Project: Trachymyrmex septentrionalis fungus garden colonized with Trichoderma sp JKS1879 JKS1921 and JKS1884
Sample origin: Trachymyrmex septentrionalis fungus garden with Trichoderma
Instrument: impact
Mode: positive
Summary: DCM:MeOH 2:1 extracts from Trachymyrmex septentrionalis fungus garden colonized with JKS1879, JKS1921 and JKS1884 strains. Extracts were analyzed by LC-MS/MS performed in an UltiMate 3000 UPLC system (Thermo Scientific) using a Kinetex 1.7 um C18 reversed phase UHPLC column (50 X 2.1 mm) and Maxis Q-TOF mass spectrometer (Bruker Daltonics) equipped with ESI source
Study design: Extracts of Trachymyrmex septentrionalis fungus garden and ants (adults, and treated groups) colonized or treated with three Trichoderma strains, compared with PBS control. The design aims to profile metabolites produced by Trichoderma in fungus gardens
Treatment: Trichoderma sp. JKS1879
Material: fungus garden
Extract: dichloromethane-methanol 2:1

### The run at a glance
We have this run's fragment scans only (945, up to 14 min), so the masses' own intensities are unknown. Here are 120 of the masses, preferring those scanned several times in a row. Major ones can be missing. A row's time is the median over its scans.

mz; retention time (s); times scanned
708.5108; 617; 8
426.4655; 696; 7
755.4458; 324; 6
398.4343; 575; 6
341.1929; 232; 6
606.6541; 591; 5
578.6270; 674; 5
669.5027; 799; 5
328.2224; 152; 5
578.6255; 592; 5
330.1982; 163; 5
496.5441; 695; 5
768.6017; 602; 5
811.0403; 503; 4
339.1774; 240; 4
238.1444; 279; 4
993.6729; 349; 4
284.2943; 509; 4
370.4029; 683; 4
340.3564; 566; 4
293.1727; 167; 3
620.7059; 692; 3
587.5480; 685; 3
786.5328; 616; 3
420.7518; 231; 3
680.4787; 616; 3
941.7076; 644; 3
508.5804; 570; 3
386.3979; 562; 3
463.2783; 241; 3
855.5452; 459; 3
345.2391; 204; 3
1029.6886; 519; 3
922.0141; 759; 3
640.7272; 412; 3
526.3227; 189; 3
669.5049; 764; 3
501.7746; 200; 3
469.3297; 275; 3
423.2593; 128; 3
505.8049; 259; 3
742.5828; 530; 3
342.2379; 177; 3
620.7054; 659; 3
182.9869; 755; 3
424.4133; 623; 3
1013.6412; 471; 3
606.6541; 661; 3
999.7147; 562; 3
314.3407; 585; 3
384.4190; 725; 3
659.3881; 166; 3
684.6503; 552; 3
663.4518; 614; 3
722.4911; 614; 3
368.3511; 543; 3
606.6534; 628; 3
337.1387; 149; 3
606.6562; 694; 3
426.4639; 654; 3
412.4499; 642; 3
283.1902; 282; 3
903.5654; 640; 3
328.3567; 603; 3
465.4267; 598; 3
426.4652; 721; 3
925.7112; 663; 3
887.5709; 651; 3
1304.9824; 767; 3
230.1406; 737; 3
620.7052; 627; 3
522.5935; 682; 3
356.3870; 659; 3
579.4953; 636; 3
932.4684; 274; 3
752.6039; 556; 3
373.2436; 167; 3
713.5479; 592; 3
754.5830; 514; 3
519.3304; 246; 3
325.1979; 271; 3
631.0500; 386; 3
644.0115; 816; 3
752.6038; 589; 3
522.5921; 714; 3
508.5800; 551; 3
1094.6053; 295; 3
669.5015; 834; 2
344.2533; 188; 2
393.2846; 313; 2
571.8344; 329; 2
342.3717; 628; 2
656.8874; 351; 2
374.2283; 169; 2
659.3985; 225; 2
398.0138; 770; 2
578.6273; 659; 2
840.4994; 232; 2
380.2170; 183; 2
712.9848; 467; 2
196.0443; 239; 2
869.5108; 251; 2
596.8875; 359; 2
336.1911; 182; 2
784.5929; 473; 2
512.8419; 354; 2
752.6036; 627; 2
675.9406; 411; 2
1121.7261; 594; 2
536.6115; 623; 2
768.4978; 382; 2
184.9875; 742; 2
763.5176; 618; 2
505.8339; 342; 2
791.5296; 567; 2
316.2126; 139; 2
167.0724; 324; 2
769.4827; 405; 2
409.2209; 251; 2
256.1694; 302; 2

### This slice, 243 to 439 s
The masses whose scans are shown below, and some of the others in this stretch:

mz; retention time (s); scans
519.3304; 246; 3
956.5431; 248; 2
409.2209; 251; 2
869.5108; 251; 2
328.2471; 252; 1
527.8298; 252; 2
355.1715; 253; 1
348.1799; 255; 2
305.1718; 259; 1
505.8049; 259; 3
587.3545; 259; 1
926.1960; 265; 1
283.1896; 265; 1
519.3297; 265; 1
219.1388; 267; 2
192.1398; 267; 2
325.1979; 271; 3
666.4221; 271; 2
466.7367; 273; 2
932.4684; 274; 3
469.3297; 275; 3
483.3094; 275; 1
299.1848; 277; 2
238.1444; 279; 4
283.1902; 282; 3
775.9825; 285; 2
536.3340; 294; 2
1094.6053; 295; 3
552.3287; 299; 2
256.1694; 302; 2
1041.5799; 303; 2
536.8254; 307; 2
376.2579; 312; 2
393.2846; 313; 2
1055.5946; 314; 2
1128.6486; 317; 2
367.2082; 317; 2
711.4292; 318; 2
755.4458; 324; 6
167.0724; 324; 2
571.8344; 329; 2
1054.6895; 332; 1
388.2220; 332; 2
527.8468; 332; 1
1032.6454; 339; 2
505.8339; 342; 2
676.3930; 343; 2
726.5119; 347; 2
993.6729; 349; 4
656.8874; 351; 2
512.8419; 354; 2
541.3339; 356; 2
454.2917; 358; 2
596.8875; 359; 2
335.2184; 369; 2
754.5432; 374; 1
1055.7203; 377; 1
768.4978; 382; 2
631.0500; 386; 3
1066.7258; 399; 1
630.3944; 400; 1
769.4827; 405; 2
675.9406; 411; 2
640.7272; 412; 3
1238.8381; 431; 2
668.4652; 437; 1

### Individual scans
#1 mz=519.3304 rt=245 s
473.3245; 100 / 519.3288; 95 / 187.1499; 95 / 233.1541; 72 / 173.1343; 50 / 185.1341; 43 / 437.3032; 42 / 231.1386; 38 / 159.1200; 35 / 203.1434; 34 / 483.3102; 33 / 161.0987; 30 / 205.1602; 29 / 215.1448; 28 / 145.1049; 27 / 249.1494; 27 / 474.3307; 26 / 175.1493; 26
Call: Losses from the precursor: 2 H2O to 483.3102. Small ions: 173.1343 C13H17+. No confident formula. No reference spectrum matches.

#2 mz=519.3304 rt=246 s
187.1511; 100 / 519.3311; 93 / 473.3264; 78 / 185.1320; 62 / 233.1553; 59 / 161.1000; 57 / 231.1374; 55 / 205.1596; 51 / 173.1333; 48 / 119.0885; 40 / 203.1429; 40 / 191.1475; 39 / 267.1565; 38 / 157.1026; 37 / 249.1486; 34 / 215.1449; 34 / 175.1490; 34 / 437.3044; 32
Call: Likely formula C30H46O7 ([M+H]+, ion C30H47O7+).

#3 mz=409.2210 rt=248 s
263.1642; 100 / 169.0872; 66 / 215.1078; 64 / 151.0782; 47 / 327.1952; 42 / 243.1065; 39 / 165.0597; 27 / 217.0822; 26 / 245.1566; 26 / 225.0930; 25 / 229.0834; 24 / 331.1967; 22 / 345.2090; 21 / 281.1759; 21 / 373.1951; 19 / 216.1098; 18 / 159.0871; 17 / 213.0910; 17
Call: Ion formula probably C22H33O7+. A better scan would help confirm this.

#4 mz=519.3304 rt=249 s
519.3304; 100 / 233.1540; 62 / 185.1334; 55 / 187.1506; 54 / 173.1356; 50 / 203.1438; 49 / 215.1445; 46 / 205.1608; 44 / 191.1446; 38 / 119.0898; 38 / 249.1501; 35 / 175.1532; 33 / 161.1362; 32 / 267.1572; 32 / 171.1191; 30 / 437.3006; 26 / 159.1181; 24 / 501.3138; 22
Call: Likely formula C30H46O7 ([M+H]+, ion C30H47O7+).
Annotated peaks: 159.1181 C12H15+; 171.1191 C13H15+; 185.1334 C14H17+; 187.1506 C14H19+; 191.1446 C13H19O+; 203.1438 C14H19O+; 205.1608 C14H21O+; 215.1445 C15H19O+; 233.1540 C15H21O2+; 249.1501 C15H21O3+; 519.3304 C30H47O7+ (precursor)

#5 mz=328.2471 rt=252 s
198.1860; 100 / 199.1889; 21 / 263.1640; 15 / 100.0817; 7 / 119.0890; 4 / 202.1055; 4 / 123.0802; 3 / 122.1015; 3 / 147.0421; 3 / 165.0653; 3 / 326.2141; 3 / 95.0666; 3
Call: Ion formula probably C18H34NO4+.
Annotated peaks: 198.1860 C12H24NO+

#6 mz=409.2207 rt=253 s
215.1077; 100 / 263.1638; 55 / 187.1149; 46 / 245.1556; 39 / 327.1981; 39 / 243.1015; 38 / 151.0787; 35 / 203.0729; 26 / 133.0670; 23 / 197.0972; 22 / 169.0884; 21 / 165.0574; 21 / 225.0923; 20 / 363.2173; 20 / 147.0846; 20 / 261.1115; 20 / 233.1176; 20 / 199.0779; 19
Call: Likely formula C22H32O7 ([M+H]+, ion C22H33O7+).
Possible structures for C22H32O7 [M+H]+ (probability): 0.41 Trichodermatide A, CCCCCCC1OC23CCC(O)C4(O)OC5=C(C(=O)C(O)CC5)C(CC1O2)C34; 0.59 other
Annotated peaks: 197.0972 C14H13O+; 199.0779 C13H11O2+; 203.0729 C12H11O3+; 215.1077 C14H15O2+; 233.1176 C14H17O3+; 245.1556 C16H21O2+; 263.1638 C16H23O3+; 327.1981 C21H27O3+; 363.2173 C21H31O5+ (loss of CH2O2)

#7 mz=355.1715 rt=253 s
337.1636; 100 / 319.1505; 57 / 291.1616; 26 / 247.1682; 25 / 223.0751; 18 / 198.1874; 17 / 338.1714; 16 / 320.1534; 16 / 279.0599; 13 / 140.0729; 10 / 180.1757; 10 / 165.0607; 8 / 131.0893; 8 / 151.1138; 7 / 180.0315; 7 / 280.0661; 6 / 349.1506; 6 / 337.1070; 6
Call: Losses from the precursor: H2O to 337.1636. Small ions: 151.1138 C10H15O+. No confident formula. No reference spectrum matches.

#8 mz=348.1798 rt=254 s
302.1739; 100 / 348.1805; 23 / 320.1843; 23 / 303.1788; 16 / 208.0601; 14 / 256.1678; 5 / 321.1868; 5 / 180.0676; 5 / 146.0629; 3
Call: Ion formula probably C19H26NO5+. A better scan would help confirm this.

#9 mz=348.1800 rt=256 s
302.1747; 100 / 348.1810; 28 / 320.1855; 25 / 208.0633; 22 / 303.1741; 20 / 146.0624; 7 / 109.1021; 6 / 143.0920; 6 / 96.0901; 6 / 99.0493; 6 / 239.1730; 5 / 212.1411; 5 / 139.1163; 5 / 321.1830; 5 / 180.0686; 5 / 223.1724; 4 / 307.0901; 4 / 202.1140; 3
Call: Likely formula C19H25NO5 ([M+H]+, ion C19H26NO5+).
Annotated peaks: 109.1021 C8H13+; 302.1747 C18H24NO3+ (loss of CH2O2); 320.1855 C18H26NO4+ (loss of CO); 348.1810 C19H26NO5+ (precursor)

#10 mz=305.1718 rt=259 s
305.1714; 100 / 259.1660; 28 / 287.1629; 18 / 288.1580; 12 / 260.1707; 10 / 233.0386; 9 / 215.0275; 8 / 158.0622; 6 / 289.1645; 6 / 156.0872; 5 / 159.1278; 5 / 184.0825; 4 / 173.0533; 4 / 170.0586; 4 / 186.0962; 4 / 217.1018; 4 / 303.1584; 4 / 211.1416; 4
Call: Ion formula probably C16H26NaO4+. This ion alone may not settle the call.

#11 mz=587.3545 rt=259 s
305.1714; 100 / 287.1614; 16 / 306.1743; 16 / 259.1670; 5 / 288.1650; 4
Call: Ion formula probably C32H52NaO8+. This ion alone may not settle the call.

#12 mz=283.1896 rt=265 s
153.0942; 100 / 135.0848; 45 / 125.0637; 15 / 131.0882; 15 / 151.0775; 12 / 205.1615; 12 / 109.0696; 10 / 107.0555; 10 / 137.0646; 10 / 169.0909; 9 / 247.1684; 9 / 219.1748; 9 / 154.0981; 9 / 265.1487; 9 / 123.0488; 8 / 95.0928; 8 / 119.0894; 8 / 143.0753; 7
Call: The ion is C16H27O4+. Much of the strong signal is not assigned to this ion.

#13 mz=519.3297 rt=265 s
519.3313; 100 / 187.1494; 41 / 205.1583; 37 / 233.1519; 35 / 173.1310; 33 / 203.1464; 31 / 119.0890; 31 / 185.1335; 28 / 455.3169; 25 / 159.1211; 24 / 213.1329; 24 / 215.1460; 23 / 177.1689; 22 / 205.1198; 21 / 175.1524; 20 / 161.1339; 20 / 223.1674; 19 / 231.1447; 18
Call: The ion is C30H47O7+.

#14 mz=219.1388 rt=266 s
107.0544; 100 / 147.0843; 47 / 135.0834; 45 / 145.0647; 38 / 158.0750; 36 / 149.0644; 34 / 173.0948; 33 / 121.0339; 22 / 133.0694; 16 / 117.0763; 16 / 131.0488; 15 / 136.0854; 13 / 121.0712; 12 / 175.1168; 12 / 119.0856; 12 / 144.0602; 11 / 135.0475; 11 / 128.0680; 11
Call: Ion formula probably C14H19O2+. A better scan would help confirm this. Much of the strong signal is not assigned to this ion.

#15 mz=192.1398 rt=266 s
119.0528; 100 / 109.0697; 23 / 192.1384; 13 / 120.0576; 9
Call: The ion is C12H18NO+. Much of the strong signal is not assigned to this ion.

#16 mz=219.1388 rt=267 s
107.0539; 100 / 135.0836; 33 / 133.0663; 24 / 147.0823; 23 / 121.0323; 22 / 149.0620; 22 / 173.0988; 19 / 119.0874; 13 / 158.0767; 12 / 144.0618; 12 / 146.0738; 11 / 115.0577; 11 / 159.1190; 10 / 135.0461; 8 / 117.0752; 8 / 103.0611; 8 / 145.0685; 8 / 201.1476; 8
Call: Ion formula probably C14H19O2+. A better scan would help confirm this. Much of the strong signal is not assigned to this ion.

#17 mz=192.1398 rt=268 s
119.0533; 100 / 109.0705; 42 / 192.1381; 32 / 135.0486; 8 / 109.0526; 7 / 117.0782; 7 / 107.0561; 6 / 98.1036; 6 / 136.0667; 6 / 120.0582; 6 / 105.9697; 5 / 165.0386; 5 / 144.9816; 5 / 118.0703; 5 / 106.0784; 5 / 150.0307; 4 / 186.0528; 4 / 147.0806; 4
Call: The ion is C12H18NO+. Much of the strong signal is not assigned to this ion.

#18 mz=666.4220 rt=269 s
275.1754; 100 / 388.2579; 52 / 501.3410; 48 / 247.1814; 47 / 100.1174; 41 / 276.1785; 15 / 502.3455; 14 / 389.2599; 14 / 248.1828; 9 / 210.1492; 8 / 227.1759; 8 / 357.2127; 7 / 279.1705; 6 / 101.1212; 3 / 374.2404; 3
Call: Likely formula C37H55N5O6 ([M+H]+, ion C37H56N5O6+). Likely class: Carboxylic acids and derivatives.
Annotated peaks: 210.1492 C12H20NO2+; 227.1759 C12H23N2O2+; 247.1814 C15H23N2O+; 357.2127 C16H29N4O5+; 388.2579 C17H34N5O5+; 501.3410 C34H45O3+

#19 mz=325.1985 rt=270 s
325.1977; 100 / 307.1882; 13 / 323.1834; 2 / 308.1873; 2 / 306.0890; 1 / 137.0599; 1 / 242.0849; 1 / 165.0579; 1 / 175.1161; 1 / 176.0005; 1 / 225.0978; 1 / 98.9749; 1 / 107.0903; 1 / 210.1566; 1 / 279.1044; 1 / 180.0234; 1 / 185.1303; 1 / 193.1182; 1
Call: Likely formula C16H30O5 ([M+Na]+, ion C16H30NaO5+). A better scan would help confirm this.
Possible structures for C16H30O5 [M+Na]+ (probability): 0.29 Gemcabene, CC(C)(CCCCOCCCCC(C)(C)C(=O)O)C(=O)O; 0.71 other
Annotated peaks: 137.0599 C8H9O2+; 307.1882 C16H28NaO4+ (loss of H2O); 325.1977 C16H30NaO5+ (precursor)

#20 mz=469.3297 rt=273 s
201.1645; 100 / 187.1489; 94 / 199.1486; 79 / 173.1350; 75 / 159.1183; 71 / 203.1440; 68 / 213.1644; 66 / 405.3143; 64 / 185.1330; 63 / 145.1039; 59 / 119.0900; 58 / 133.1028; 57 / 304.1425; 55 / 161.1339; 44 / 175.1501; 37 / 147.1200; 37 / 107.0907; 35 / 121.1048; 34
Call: The ion is C30H45O4+. Likely class: Prenol lipids.
Annotated peaks: 133.1028 C10H13+; 159.1183 C12H15+; 161.1339 C12H17+; 175.1501 C13H19+; 185.1330 C14H17+; 187.1489 C14H19+; 199.1486 C15H19+; 201.1645 C15H21+; 203.1440 C14H19O+; 213.1644 C16H21+; 405.3143 C29H41O+ (loss of CH2O2 + H2O)

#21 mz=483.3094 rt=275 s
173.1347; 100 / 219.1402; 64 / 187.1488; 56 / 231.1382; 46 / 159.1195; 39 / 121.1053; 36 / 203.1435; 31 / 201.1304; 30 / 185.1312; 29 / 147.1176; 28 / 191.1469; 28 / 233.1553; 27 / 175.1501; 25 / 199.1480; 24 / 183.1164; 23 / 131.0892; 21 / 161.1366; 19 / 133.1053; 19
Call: The ion is C30H43O5+.
Annotated peaks: 147.1176 C11H15+; 173.1347 C13H17+; 175.1501 C13H19+; 183.1164 C14H15+; 187.1488 C14H19+; 199.1480 C15H19+; 203.1435 C14H19O+; 219.1402 C14H19O2+; 231.1382 C15H19O2+; 233.1553 C15H21O2+

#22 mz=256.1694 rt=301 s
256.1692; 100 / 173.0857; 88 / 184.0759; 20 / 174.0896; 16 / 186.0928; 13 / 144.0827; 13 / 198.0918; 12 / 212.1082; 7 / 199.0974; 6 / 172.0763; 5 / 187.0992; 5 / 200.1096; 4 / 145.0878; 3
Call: The ion is C17H22NO+. Likely class: Quinolines and derivatives.
Annotated peaks: 144.0827 C10H10N+; 172.0763 C11H10NO+ (loss of C6H12); 173.0857 C11H11NO+•; 184.0759 C12H10NO+ (loss of C5H12); 186.0928 C12H12NO+ (loss of C5H10); 198.0918 C13H12NO+ (loss of C4H10); 200.1096 C13H14NO+ (loss of C4H8); 212.1082 C14H14NO+ (loss of C3H8); 256.1692 C17H22NO+ (precursor)

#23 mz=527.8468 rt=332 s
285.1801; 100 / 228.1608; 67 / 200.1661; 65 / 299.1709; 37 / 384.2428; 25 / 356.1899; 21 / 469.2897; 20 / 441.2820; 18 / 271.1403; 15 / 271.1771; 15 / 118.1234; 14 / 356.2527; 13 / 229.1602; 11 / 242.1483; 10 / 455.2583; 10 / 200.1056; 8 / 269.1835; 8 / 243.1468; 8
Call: Small ions: 118.1234 C6H16NO+. No confident formula. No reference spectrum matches.

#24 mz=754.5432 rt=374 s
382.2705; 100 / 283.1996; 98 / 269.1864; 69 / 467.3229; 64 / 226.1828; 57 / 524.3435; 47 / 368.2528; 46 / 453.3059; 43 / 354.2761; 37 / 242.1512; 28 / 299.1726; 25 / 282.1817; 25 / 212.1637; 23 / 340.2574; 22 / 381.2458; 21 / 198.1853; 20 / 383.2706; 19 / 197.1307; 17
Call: Likely formula C38H71N7O8 ([M+H]+, ion C38H72N7O8+).
Annotated peaks: 197.1307 C10H17N2O2+; 198.1853 C12H24NO+; 212.1637 C8H18N7+; 226.1828 C13H24NO2+; 242.1512 C11H20N3O3+; 269.1864 C14H25N2O3+; 282.1817 C14H24N3O3+; 283.1996 C10H27N4O5+; 340.2574 C13H34N5O5+; 354.2761 C19H36N3O3+; 368.2528 C14H34N5O6+; 383.2706 C24H35N2O2+; 453.3059 C18H41N6O7+

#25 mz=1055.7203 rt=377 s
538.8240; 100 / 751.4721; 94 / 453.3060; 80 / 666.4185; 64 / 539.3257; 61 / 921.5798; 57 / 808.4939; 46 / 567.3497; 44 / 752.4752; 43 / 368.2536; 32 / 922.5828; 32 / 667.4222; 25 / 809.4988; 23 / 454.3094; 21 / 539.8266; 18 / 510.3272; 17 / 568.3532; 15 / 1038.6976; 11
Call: Likely formula C50H91N11O12 ([M+NH4]+, ion C50H95N12O12+).
Possible structures for C50H91N11O12 [M+NH4]+ (probability): 0.29 CCCCCCCC(=O)NC(C)(C)C(=O)NCC(=O)NC(C(=O)NC(C)(C)C(=O)NCC(=O)NCC(=O)NC(C(=O)NC(C)(C)C(=O)NCC(=O)NC(C(=O)NC(CO)CC(C)C)C(C)CC)C(C)C)C(C)C; 0.71 other
Annotated peaks: 921.5798 C46H79N7O12+•; 1038.6976 C50H92N11O12+ (loss of NH3)

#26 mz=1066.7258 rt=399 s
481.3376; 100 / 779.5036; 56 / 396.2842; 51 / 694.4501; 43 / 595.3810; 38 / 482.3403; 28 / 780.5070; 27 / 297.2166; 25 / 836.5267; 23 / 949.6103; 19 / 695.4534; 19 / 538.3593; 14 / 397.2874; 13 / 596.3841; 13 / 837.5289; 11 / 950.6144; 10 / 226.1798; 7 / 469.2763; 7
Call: Likely formula C52H95N11O12 ([M+H]+, ion C52H96N11O12+). Likely class: Polypeptides.
Annotated peaks: 949.6103 C46H81N10O11+; 950.6144 C45H80N11O11+

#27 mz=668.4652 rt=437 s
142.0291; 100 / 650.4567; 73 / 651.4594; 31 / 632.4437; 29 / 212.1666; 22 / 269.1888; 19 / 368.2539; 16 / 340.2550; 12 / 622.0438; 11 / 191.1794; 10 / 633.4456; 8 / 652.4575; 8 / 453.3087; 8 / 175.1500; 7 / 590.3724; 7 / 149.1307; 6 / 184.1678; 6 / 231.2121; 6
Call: Losses from the precursor: H2O to 650.4567. No confident formula. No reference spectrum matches.

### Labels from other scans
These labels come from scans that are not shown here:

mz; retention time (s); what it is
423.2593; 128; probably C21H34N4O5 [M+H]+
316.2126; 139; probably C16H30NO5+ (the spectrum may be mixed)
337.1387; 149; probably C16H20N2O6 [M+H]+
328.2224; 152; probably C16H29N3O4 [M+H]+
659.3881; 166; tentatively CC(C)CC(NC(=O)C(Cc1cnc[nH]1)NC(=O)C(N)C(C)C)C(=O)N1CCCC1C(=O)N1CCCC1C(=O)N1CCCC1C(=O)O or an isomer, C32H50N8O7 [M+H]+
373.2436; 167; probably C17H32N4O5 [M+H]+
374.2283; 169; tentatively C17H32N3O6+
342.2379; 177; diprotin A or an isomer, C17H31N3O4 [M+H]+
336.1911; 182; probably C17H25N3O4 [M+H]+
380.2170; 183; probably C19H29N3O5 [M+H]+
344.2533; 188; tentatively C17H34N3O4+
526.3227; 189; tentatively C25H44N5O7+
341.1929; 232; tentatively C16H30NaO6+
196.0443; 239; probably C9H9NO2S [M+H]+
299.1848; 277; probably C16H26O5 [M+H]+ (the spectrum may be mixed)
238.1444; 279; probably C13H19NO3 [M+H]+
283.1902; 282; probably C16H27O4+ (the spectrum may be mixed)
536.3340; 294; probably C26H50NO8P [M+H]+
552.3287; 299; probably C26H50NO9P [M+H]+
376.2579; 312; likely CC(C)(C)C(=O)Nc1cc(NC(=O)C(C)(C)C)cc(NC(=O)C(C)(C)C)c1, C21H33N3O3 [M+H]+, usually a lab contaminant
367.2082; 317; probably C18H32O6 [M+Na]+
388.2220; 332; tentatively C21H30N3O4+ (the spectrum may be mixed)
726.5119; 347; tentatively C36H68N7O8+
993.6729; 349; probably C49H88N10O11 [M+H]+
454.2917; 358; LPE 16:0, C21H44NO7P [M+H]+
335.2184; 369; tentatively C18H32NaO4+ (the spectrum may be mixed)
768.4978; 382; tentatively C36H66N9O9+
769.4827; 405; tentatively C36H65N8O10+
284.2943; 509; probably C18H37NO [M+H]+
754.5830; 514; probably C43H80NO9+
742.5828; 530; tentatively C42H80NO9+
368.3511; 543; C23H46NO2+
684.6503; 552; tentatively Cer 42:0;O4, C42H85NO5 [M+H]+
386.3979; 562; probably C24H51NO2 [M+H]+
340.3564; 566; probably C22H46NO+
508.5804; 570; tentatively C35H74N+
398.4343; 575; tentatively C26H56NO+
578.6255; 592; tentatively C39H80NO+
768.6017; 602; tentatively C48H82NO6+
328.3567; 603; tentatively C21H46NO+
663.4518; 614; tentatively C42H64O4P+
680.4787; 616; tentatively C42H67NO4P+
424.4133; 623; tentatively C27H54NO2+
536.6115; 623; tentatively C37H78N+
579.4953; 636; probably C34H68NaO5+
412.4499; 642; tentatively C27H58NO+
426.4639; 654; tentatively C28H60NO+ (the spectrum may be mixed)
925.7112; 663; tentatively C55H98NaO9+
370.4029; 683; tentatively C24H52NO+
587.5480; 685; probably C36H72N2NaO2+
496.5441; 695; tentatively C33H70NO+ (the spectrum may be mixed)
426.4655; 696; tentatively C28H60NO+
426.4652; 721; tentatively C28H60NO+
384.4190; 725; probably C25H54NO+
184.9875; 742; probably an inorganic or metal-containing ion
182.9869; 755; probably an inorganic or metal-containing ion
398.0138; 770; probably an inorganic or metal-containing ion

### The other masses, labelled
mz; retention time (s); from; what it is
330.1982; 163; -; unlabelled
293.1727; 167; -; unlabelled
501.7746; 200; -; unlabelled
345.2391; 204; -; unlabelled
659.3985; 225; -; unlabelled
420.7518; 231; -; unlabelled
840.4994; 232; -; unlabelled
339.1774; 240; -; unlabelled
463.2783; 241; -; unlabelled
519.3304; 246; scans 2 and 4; probably C30H46O7 [M+H]+
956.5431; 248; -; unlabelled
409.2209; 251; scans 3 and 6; probably C22H32O7 [M+H]+
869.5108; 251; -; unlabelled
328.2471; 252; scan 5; tentatively C18H34NO4+
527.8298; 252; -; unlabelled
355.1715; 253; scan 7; unlabelled
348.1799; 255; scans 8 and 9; probably C19H25NO5 [M+H]+
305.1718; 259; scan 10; tentatively C16H26NaO4+
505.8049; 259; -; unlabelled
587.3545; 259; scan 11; tentatively C32H52NaO8+
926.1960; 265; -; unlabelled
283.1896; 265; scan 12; probably C16H27O4+ (the spectrum may be mixed)
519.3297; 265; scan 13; probably C30H47O7+
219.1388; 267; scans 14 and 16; tentatively C14H19O2+ (the spectrum may be mixed)
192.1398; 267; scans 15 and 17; probably C12H18NO+ (the spectrum may be mixed)
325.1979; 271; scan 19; probably C16H30O5 [M+Na]+
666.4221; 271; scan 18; probably C37H55N5O6 [M+H]+
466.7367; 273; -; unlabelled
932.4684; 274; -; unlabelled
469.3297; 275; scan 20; C30H45O4+
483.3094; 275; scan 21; C30H43O5+
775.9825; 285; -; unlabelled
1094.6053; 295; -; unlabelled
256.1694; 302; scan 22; C17H22NO+
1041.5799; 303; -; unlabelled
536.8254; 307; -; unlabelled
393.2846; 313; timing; probably [M+NH4]+ of the molecule that gives 376.2579 (C21H33N3O3), usually a lab contaminant
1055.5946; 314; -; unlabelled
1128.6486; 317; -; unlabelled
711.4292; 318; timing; probably [2M+Na]+ of the molecule that gives 367.2082 (C18H32O6)
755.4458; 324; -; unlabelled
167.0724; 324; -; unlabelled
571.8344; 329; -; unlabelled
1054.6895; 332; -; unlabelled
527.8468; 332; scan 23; unlabelled
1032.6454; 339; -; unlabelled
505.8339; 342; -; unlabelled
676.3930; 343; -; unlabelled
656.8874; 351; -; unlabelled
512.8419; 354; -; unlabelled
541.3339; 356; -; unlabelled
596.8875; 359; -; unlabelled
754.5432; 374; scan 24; probably C38H71N7O8 [M+H]+
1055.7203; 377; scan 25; probably C50H91N11O12 [M+NH4]+
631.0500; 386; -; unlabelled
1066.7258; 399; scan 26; probably C52H95N11O12 [M+H]+
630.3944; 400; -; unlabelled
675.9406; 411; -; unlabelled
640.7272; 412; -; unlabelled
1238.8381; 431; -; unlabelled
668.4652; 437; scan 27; unlabelled
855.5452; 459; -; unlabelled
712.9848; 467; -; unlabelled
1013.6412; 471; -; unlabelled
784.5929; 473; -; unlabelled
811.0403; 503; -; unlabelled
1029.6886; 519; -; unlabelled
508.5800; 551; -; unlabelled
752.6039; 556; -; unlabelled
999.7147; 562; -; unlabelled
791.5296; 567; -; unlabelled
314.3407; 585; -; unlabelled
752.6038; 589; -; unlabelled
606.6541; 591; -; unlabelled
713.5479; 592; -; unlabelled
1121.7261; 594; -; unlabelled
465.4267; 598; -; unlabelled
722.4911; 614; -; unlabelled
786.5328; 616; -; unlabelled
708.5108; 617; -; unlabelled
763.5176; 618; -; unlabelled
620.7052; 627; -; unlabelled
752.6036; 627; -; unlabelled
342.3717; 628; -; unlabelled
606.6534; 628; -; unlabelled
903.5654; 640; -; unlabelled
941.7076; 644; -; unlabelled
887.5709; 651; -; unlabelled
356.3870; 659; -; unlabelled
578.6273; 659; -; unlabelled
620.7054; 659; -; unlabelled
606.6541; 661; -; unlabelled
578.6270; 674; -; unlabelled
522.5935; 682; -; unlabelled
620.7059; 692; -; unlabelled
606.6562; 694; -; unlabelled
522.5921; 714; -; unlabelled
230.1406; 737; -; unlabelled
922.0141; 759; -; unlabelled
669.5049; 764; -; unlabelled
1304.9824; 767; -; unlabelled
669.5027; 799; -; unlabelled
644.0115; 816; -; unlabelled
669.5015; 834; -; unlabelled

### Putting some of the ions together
- At 312 s, 2 masses probably come from one molecule, likely CC(C)(C)C(=O)Nc1cc(NC(=O)C(C)(C)C)cc(NC(=O)C(C)(C)C)c1 (C21H33N3O3), usually a lab contaminant: 376.2579 [M+H]+ and 393.2846 [M+NH4]+.
- At 317 s, 2 masses probably come from one molecule, C18H32O6: 367.2082 [M+Na]+ and 711.4292 [2M+Na]+.